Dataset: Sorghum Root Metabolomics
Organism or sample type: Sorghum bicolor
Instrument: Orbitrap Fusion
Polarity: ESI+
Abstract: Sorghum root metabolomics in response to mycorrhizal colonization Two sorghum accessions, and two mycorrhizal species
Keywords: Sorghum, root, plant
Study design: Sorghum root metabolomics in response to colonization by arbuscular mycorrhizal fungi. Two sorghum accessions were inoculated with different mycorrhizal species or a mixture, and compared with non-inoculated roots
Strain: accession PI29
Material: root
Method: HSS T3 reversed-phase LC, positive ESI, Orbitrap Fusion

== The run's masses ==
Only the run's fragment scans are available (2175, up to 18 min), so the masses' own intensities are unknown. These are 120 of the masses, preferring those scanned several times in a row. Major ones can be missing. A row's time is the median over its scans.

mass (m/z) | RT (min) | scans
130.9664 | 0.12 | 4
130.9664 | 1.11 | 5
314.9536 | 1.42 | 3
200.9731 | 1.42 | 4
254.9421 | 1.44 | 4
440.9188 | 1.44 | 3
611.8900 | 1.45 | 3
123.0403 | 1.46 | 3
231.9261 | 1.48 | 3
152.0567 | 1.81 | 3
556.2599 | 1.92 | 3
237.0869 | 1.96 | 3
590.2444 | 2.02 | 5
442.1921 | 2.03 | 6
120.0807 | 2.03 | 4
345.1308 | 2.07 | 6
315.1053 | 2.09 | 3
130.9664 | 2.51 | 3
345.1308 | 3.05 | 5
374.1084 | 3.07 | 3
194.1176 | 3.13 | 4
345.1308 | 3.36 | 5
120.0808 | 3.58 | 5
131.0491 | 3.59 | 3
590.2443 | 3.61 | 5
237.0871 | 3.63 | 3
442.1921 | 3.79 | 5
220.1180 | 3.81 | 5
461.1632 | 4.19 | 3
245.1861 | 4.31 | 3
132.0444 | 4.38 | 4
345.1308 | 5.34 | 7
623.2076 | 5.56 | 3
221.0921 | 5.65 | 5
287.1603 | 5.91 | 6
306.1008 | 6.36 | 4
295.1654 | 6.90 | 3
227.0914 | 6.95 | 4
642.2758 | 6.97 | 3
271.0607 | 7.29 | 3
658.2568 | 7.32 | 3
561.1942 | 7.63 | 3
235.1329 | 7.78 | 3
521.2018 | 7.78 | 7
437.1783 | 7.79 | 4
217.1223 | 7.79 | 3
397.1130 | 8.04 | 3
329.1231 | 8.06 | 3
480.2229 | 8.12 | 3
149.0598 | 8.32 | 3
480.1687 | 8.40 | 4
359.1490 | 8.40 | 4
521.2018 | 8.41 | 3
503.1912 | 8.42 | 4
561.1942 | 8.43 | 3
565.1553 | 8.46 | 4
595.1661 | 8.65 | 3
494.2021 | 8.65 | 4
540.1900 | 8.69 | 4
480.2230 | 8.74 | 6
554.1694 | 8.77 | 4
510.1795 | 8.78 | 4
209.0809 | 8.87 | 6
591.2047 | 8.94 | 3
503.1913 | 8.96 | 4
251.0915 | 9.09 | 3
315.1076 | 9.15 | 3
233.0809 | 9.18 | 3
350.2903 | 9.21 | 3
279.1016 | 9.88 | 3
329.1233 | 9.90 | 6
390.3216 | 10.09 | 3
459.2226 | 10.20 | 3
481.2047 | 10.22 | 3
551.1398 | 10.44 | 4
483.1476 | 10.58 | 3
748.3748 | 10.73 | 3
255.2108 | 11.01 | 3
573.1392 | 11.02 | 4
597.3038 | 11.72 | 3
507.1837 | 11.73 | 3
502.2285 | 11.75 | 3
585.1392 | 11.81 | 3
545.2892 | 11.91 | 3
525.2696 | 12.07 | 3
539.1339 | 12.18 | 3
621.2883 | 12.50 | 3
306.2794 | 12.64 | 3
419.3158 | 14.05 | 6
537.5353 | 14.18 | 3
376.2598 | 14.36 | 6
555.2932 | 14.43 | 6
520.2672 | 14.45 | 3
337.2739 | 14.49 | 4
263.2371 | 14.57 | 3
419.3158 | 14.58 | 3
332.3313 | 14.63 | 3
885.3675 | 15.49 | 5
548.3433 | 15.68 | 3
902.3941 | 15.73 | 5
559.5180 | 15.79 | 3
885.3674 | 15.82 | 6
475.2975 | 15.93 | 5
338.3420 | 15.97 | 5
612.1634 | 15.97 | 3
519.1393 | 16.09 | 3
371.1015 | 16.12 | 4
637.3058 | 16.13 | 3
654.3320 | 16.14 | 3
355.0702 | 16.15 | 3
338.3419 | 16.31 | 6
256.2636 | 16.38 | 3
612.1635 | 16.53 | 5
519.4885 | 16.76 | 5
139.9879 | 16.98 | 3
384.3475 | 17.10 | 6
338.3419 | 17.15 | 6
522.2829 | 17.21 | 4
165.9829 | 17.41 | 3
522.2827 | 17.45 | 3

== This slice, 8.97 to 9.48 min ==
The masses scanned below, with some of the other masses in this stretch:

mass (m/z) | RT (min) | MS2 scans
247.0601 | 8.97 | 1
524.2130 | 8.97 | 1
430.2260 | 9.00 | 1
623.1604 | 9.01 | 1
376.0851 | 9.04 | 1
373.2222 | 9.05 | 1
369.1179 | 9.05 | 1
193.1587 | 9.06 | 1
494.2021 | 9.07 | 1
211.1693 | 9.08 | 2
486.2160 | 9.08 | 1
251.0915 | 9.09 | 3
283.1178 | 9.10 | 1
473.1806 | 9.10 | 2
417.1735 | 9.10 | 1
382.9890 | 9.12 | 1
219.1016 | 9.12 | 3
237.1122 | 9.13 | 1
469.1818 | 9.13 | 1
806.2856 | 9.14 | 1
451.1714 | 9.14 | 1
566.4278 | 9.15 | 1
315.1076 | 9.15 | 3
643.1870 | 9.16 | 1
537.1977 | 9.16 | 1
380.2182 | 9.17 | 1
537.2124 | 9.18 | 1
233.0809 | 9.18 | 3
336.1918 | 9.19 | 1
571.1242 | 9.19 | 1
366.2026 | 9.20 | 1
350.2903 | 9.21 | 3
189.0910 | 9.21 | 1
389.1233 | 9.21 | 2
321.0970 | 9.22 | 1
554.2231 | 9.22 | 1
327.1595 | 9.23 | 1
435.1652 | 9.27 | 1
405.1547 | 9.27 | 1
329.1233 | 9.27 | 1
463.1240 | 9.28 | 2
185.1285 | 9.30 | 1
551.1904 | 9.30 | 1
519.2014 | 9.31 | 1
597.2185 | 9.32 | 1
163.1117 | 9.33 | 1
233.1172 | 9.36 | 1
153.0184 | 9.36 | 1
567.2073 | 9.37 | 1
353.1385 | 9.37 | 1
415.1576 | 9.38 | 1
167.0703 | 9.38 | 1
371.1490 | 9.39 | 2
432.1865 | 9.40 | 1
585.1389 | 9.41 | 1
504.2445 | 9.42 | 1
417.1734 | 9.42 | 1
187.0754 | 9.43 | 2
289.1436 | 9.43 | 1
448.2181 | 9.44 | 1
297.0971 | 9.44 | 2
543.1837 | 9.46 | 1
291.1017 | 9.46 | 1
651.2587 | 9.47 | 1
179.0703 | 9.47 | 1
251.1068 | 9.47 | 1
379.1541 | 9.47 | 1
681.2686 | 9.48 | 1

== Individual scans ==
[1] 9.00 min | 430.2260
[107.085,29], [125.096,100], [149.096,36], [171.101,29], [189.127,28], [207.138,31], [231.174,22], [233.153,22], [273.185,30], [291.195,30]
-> Fragments with one fitting formula: 171.101 C9H15O3+, 149.096 C10H13O+, 125.096 C8H13O+, 107.085 C8H11+.

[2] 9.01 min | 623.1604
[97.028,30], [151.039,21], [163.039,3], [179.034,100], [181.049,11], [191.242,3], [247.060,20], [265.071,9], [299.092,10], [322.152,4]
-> C28H31O16+; most likely C28H30O16 as [M+H]+. No structure assigned.
Peak assignments: 97.028: C5H5O2+ | 151.039: C8H7O3+ | 179.034: C9H7O4+ | 181.049: C9H9O4+ | 247.060: C13H11O5+

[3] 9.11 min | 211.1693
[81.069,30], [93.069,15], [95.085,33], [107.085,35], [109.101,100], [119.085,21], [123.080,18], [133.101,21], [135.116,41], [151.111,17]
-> C13H23O2+; most likely C13H22O2 as [M+H]+. No structure assigned.
Peak assignments: 81.069: C6H9+ | 93.069: C7H9+ | 95.085: C7H11+ | 107.085: C8H11+ | 109.101: C8H13+ | 123.080: C8H11O+ | 133.101: C10H13+ | 135.116: C10H15+ | 151.111: C10H15O+

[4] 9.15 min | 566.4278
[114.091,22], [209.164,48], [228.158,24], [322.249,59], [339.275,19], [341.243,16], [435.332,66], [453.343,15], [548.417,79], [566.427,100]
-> [M+H]+ of C30H55N5O5; best candidate, uncertain: O=C1CCCCCNC(=O)CCCCCNC(=O)CCCCCNC(=O)CCCCCNC(=O)CCCCCN1.
Peak assignments: 114.091: C6H12NO+ | 209.164: C12H21N2O+ | 228.158: C12H22NO3+ | 322.249: C18H32N3O2+ | 339.275: C18H35N4O2+ | 453.343: C24H45N4O4+ | 548.417: C30H54N5O4+ | 566.427: C30H56N5O5+ (precursor)
Ranked candidates for C30H55N5O5 [M+H]+: O=C1CCCCCNC(=O)CCCCCNC(=O)CCCCCNC(=O)CCCCCNC(=O)CCCCCN1 (0.58) | something else (0.42)

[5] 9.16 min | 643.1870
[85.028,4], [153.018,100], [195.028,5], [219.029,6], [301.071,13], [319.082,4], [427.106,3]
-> The ion is C28H35O17+.
Peak assignments: 153.018: C7H5O4+ | 195.028: C9H7O5+ | 219.029: C11H7O5+

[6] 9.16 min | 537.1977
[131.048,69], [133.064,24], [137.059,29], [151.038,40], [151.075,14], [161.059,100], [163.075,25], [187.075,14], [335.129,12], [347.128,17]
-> The ion is C26H33O12+.
Peak assignments: 131.048: C9H7O+ | 133.064: C9H9O+ | 137.059: C8H9O2+ | 151.038: C8H7O3+ | 151.075: C9H11O2+ | 161.059: C10H9O2+ | 163.075: C10H11O2+ | 187.075: C12H11O2+

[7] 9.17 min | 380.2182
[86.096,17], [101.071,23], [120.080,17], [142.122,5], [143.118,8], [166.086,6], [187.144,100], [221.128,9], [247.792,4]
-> C19H30N3O5+; most likely C19H29N3O5 as [M+H]+. No structure assigned. Likely class: Polypeptides.
Peak assignments: 86.096: C5H12N+ | 101.071: C4H9N2O+ | 120.080: C8H10N+ | 142.122: C8H16NO+ | 143.118: C7H15N2O+ | 166.086: C9H12NO2+ | 187.144: C9H19N2O2+ | 221.128: C12H17N2O2+
Ranked candidates for C19H29N3O5 [M+H]+: Thr-Ile-Phe, CCC(C)C(NC(=O)C(N)C(C)O)C(=O)NC(Cc1ccccc1)C(=O)O (0.44) | Thr-Leu-Phe, CC(C)CC(NC(=O)C(N)C(C)O)C(=O)NC(Cc1ccccc1)C(=O)O (0.07) | something else (0.49)

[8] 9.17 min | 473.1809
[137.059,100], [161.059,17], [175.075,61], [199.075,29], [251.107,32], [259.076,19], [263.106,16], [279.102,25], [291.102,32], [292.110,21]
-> The ion is C25H29O9+. Likely class: 2-arylbenzofuran flavonoids.
Peak assignments: 137.059: C8H9O2+ | 161.059: C10H9O2+ | 175.075: C11H11O2+ | 199.075: C13H11O2+ | 263.106: C18H15O2+

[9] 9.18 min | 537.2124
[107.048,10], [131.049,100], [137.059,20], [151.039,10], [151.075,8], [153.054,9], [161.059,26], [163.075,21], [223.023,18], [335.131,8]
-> Fragments with one fitting formula: 153.054 C8H9O3+, 151.075 C9H11O2+, 137.059 C8H9O2+.

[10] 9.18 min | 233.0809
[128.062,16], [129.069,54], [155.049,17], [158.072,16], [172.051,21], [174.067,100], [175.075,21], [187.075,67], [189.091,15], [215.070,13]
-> The ion is C13H13O4+. May be an in-source fragment.
Peak assignments: 128.062: C10H8+• | 129.069: C10H9+ | 155.049: C11H7O+ | 158.072: C11H10O+• | 172.051: C11H8O2+• | 174.067: C11H10O2+• | 175.075: C11H11O2+ | 187.075: C12H11O2+ | 189.091: C12H13O2+ | 215.070: C13H11O3+

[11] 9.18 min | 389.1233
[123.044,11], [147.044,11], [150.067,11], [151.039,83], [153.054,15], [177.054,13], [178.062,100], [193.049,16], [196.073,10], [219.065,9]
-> C20H21O8+; most likely C20H20O8 as [M+H]+. No structure assigned.
Peak assignments: 123.044: C7H7O2+ | 147.044: C9H7O2+ | 150.067: C9H10O2+• | 151.039: C8H7O3+ | 153.054: C8H9O3+ | 177.054: C10H9O3+ | 178.062: C10H10O3+• | 193.049: C10H9O4+ | 196.073: C10H12O4+• | 219.065: C12H11O4+
Ranked candidates for C20H20O8 [M+H]+: COc1cc(C2Oc3cc(C=CC=O)cc(OC)c3OC2CO)cc(O)c1O (0.16) | something else (0.84)

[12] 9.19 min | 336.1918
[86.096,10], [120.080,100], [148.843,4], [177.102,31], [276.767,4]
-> C17H26N3O4+; most likely C17H25N3O4 as [M+H]+. No structure assigned.
Peak assignments: 86.096: C5H12N+ | 120.080: C8H10N+ | 177.102: C10H13N2O+
Ranked candidates for C17H25N3O4 [M+H]+: Gly-Phe-Leu, CC(C)CC(NC(=O)C(Cc1ccccc1)NC(=O)CN)C(=O)O (0.20) | Gly-Phe-Ile, CCC(C)C(NC(=O)C(Cc1ccccc1)NC(=O)CN)C(=O)O (0.06) | Phe-Gly-Leu, CC(C)CC(NC(=O)CNC(=O)C(N)Cc1ccccc1)C(=O)O (0.03) | something else (0.71)

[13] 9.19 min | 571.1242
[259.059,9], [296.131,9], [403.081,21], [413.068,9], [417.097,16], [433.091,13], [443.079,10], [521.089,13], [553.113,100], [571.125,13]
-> Candidate ion formulas, none certain: C29H25ClN2NaO7+ 0.15.

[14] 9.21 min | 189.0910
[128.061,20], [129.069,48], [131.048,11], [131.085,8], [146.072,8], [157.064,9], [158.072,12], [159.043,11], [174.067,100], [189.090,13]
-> The ion is C12H13O2+.
Peak assignments: 128.061: C10H8+• | 129.069: C10H9+ | 131.048: C9H7O+ | 131.085: C10H11+ | 157.064: C11H9O+ | 158.072: C11H10O+• | 159.043: C10H7O2+ | 174.067: C11H10O2+• | 189.090: C12H13O2+ (precursor)

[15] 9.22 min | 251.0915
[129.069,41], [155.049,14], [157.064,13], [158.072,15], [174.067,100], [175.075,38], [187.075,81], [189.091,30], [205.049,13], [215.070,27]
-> C13H15O5+; most likely C13H14O5 as [M+H]+. No structure assigned.
Peak assignments: 129.069: C10H9+ | 155.049: C11H7O+ | 157.064: C11H9O+ | 158.072: C11H10O+• | 174.067: C11H10O2+• | 175.075: C11H11O2+ | 187.075: C12H11O2+ | 189.091: C12H13O2+ | 205.049: C11H9O4+ | 215.070: C13H11O3+

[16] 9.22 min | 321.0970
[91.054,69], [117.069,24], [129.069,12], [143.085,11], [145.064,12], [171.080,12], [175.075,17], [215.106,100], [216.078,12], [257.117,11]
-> Tentative composition C16H17O7+.
Peak assignments: 91.054: C7H7+ | 117.069: C9H9+ | 129.069: C10H9+ | 143.085: C11H11+ | 145.064: C10H9O+ | 171.080: C12H11O+ | 175.075: C11H11O2+ | 215.106: C14H15O2+ | 216.078: C13H12O3+•

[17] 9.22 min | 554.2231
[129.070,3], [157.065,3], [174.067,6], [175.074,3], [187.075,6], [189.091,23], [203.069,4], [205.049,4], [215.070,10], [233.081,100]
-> C26H36NO12+; most likely C26H32O12 as [M+NH4]+. No structure assigned. Likely class: Lignan glycosides.
Peak assignments: 187.075: C12H11O2+ | 189.091: C12H13O2+ | 203.069: C12H11O3+ | 215.070: C13H11O3+ | 233.081: C13H13O4+

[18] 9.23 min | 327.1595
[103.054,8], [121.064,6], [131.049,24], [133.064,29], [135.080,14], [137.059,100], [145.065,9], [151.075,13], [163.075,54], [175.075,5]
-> The ion is C20H23O4+.
Peak assignments: 103.054: C8H7+ | 121.064: C8H9O+ | 131.049: C9H7O+ | 133.064: C9H9O+ | 135.080: C9H11O+ | 137.059: C8H9O2+ | 145.065: C10H9O+ | 151.075: C9H11O2+ | 163.075: C10H11O2+ | 175.075: C11H11O2+

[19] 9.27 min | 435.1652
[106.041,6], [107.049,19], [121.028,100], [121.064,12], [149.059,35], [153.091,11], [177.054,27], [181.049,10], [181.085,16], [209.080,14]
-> The ion is C22H27O9+.
Peak assignments: 107.049: C7H7O+ | 121.028: C7H5O2+ | 121.064: C8H9O+ | 149.059: C9H9O2+ | 153.091: C9H13O2+ | 177.054: C10H9O3+ | 181.049: C9H9O4+ | 181.085: C10H13O3+ | 209.080: C11H13O4+
Ranked candidates for C22H26O9 [M+H]+: Inflatin D, COc1cc(=O)oc2c1C(OC1OC(C)C(C)c3oc(=O)cc(OC)c31)OC(C)C2C (0.12) | something else (0.88)

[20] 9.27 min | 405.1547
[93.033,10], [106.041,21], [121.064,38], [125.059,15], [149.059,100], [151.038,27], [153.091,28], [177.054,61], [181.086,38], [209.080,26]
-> C21H25O8+; most likely C21H24O8 as [M+H]+. No structure assigned.
Peak assignments: 93.033: C6H5O+ | 106.041: C7H6O+• | 121.064: C8H9O+ | 125.059: C7H9O2+ | 149.059: C9H9O2+ | 151.038: C8H7O3+ | 153.091: C9H13O2+ | 177.054: C10H9O3+ | 181.086: C10H13O3+ | 209.080: C11H13O4+
Ranked candidates for C21H24O8 [M+H]+: Mallotophenone, COc1c(C)c(O)c(C(C)=O)c(O)c1Cc1c(O)c(C(C)=O)c(O)c(C)c1OC (0.35) | something else (0.65)

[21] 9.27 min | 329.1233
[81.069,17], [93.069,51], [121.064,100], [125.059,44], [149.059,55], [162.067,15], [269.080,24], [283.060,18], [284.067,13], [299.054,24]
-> The ion is C15H21O8+.
Peak assignments: 81.069: C6H9+ | 93.069: C7H9+ | 121.064: C8H9O+ | 125.059: C7H9O2+ | 149.059: C9H9O2+ | 162.067: C10H10O2+•

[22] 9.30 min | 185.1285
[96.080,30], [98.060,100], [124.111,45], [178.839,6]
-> The ion is C9H17N2O2+.
Peak assignments: 96.080: C6H10N+ | 98.060: C5H8NO+ | 124.111: C8H14N+

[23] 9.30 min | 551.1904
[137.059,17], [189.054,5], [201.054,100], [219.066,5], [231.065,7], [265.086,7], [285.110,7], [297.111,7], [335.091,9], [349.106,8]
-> Fragments with one fitting formula: 137.059 C8H9O2+. Candidate ion formulas, none certain: C29H28N4NaO6+ 0.11.

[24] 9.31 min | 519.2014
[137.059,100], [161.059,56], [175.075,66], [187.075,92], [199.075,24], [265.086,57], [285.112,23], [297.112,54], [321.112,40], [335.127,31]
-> The ion is C30H31O8+.
Peak assignments: 137.059: C8H9O2+ | 161.059: C10H9O2+ | 175.075: C11H11O2+ | 187.075: C12H11O2+ | 199.075: C13H11O2+ | 265.086: C17H13O3+ | 285.112: C17H17O4+ | 321.112: C20H17O4+ | 335.127: C21H19O4+

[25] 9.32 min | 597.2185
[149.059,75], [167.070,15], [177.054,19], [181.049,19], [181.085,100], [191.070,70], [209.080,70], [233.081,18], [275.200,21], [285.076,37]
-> The ion is C28H37O14+.
Peak assignments: 149.059: C9H9O2+ | 167.070: C9H11O3+ | 177.054: C10H9O3+ | 181.049: C9H9O4+ | 181.085: C10H13O3+ | 191.070: C11H11O3+ | 209.080: C11H13O4+ | 275.200: C18H27O2+ | 285.076: C16H13O5+

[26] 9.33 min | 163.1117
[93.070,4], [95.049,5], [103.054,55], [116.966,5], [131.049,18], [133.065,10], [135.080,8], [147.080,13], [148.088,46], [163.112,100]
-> The ion is C11H15O+.
Peak assignments: 93.070: C7H9+ | 95.049: C6H7O+ | 103.054: C8H7+ | 133.065: C9H9O+ | 135.080: C9H11O+ | 147.080: C10H11O+ | 148.088: C10H12O+• | 163.112: C11H15O+ (precursor)

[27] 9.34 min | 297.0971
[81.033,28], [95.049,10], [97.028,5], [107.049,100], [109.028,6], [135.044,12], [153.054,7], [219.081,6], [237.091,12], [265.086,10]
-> The ion is C14H17O7+.
Peak assignments: 81.033: C5H5O+ | 95.049: C6H7O+ | 97.028: C5H5O2+ | 107.049: C7H7O+ | 109.028: C6H5O2+ | 135.044: C8H7O2+ | 153.054: C8H9O3+

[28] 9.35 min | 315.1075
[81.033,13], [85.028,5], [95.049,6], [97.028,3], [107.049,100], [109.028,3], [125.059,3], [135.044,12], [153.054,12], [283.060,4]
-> C14H19O8+; most likely C14H18O8 as [M+H]+. No structure assigned.
Peak assignments: 81.033: C5H5O+ | 85.028: C4H5O2+ | 95.049: C6H7O+ | 107.049: C7H7O+ | 135.044: C8H7O2+ | 153.054: C8H9O3+

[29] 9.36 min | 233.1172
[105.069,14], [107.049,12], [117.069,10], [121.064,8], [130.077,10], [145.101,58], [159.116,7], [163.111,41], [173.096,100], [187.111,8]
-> C14H17O3+; most likely C14H16O3 as [M+H]+. No structure assigned.
Peak assignments: 105.069: C8H9+ | 107.049: C7H7O+ | 117.069: C9H9+ | 121.064: C8H9O+ | 145.101: C11H13+ | 159.116: C12H15+ | 163.111: C11H15O+ | 173.096: C12H13O+ | 187.111: C13H15O+

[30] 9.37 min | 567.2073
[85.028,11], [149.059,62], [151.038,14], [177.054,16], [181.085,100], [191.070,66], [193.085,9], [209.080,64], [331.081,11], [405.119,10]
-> The ion is C27H35O13+.
Peak assignments: 85.028: C4H5O2+ | 149.059: C9H9O2+ | 151.038: C8H7O3+ | 177.054: C10H9O3+ | 181.085: C10H13O3+ | 191.070: C11H11O3+ | 193.085: C11H13O3+ | 209.080: C11H13O4+ | 331.081: C17H15O7+

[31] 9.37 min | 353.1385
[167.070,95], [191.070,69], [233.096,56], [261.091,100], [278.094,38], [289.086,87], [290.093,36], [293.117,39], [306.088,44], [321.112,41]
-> The ion is C21H21O5+.
Peak assignments: 167.070: C9H11O3+ | 191.070: C11H11O3+ | 233.096: C17H13O+ | 261.091: C18H13O2+ | 289.086: C19H13O3+ | 290.093: C19H14O3+• | 293.117: C19H17O3+ | 306.088: C19H14O4+•

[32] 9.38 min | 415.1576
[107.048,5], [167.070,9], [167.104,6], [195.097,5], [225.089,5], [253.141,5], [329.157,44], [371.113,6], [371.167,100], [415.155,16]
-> C17H28NaO10+; most likely C17H28O10 as [M+Na]+. No structure assigned.
Peak assignments: 107.048: C7H7O+ | 167.070: C9H11O3+ | 167.104: C8H16NaO2+ | 253.141: C12H22NaO4+ | 329.157: C14H26NaO7+ | 371.167: C16H28NaO8+ | 415.155: C17H28NaO10+ (precursor)

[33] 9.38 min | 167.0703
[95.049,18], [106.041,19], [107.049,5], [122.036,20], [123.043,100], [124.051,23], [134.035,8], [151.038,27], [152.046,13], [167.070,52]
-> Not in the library, but it fragments like 4-Allylpyrocatechol (C=CCc1ccc(O)c(O)c1) offset by +15.9949 = +O. (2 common, 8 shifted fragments) That gives C9H10O3 ([M+H]+). Probably an extra oxygen (hydroxylated or oxidized form); the site is not known. Treat the relationship as a lead only.
Peak assignments: 95.049: C6H7O+ | 106.041: C7H6O+• | 107.049: C7H7O+ | 122.036: C7H6O2+• | 123.043: C7H7O2+ | 124.051: C7H8O2+• | 151.038: C8H7O3+ | 152.046: C8H8O3+• | 167.070: C9H11O3+ (precursor)

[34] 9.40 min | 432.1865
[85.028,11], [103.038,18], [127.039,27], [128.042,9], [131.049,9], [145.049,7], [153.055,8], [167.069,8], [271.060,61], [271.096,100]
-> Tentative composition C19H30NO10+.
Peak assignments: 85.028: C4H5O2+ | 103.038: C4H7O3+ | 127.039: C6H7O3+ | 131.049: C9H7O+ | 145.049: C6H9O4+ | 153.055: C8H9O3+ | 271.096: C16H15O4+

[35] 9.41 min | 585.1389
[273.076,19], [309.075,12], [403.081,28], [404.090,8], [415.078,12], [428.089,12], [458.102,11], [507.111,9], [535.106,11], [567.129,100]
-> C23H19F2N10O7+ fits the precursor's mass; [M+H]+ of C23H18F2N10O7. Structure not assigned.
Peak assignments: 507.111: C20H15N10O7+ | 567.129: C23H17F2N10O6+

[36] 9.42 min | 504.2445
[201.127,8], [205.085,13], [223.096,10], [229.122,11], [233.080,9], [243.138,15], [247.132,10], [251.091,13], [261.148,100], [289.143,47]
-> C23H38NO11+; most likely C23H34O11 as [M+NH4]+. No structure assigned.
Peak assignments: 201.127: C14H17O+ | 205.085: C12H13O3+ | 223.096: C12H15O4+ | 229.122: C15H17O2+ | 233.080: C13H13O4+ | 243.138: C16H19O2+ | 247.132: C15H19O3+ | 251.091: C13H15O5+ | 261.148: C16H21O3+

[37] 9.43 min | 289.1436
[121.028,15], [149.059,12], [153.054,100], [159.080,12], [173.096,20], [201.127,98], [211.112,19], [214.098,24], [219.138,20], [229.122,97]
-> The ion is C17H21O4+.
Peak assignments: 121.028: C7H5O2+ | 149.059: C9H9O2+ | 153.054: C8H9O3+ | 159.080: C11H11O+ | 173.096: C12H13O+ | 201.127: C14H17O+ | 211.112: C15H15O+ | 214.098: C14H14O2+• | 219.138: C14H19O2+ | 229.122: C15H17O2+

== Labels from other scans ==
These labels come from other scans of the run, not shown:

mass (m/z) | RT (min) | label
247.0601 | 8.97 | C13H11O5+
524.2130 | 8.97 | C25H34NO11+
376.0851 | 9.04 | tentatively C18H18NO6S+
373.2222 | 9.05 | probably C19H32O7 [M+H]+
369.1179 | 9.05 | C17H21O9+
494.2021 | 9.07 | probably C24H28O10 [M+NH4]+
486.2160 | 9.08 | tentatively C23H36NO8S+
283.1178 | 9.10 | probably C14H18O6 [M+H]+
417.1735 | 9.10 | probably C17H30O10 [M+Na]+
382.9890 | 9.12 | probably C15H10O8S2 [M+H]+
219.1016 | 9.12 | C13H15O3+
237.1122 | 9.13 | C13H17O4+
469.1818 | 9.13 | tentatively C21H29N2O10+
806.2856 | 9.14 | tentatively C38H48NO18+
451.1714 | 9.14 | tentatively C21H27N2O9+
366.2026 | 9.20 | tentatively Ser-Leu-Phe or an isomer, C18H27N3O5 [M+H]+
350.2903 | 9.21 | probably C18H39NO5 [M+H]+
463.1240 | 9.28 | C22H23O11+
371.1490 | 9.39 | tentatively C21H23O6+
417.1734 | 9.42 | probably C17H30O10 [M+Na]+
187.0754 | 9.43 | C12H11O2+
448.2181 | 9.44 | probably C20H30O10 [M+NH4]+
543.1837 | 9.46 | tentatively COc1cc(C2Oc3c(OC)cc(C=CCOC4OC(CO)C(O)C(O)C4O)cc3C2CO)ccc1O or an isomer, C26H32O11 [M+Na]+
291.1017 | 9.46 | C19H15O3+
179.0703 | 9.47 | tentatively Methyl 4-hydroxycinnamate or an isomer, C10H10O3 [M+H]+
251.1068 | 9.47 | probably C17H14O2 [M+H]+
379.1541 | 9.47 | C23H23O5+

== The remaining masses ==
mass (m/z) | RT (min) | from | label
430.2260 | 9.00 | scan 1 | unknown
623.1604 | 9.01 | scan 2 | probably C28H30O16 [M+H]+
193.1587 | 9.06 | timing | probably [M+H-H2O]+ of the molecule that gives 211.1693 (C13H22O2)
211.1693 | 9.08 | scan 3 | probably C13H22O2 [M+H]+
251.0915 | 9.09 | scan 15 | probably C13H14O5 [M+H]+
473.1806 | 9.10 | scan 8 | C25H29O9+
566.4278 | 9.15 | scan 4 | tentatively O=C1CCCCCNC(=O)CCCCCNC(=O)CCCCCNC(=O)CCCCCNC(=O)CCCCCN1, C30H55N5O5 [M+H]+, usually a lab contaminant
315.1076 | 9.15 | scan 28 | probably C14H18O8 [M+H]+
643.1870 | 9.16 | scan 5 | C28H35O17+
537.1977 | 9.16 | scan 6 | C26H33O12+
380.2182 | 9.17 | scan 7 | probably C19H29N3O5 [M+H]+
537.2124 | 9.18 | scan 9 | unknown
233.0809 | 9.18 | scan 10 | C13H13O4+
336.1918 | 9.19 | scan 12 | probably C17H25N3O4 [M+H]+
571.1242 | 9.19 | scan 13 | unknown
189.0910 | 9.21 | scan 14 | C12H13O2+
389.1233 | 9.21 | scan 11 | probably C20H20O8 [M+H]+
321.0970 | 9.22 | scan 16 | tentatively C16H17O7+
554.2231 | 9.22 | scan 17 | probably C26H32O12 [M+NH4]+
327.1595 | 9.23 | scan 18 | C20H23O4+
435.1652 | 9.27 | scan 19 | C22H27O9+
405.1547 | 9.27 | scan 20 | probably C21H24O8 [M+H]+
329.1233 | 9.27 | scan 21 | C15H21O8+
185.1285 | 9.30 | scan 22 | C9H17N2O2+
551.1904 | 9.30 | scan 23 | unknown
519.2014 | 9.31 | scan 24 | C30H31O8+
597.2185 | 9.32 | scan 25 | C28H37O14+
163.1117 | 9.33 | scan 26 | C11H15O+
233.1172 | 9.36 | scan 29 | probably C14H16O3 [M+H]+
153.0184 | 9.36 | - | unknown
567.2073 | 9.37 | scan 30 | C27H35O13+
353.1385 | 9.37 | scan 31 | C21H21O5+
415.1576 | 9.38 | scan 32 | probably C17H28O10 [M+Na]+
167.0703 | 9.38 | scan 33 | probably C9H10O3 [M+H]+
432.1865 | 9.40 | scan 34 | tentatively C19H30NO10+
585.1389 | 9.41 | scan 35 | probably C23H18F2N10O7 [M+H]+
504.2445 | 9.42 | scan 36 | probably C23H34O11 [M+NH4]+
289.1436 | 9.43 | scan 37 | C17H21O4+
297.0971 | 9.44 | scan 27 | C14H17O7+
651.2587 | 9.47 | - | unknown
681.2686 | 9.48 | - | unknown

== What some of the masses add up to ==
- At 9.08 min, 2 masses probably come from one molecule, C13H22O2: 211.1693 [M+H]+ and 193.1587 [M+H-H2O]+.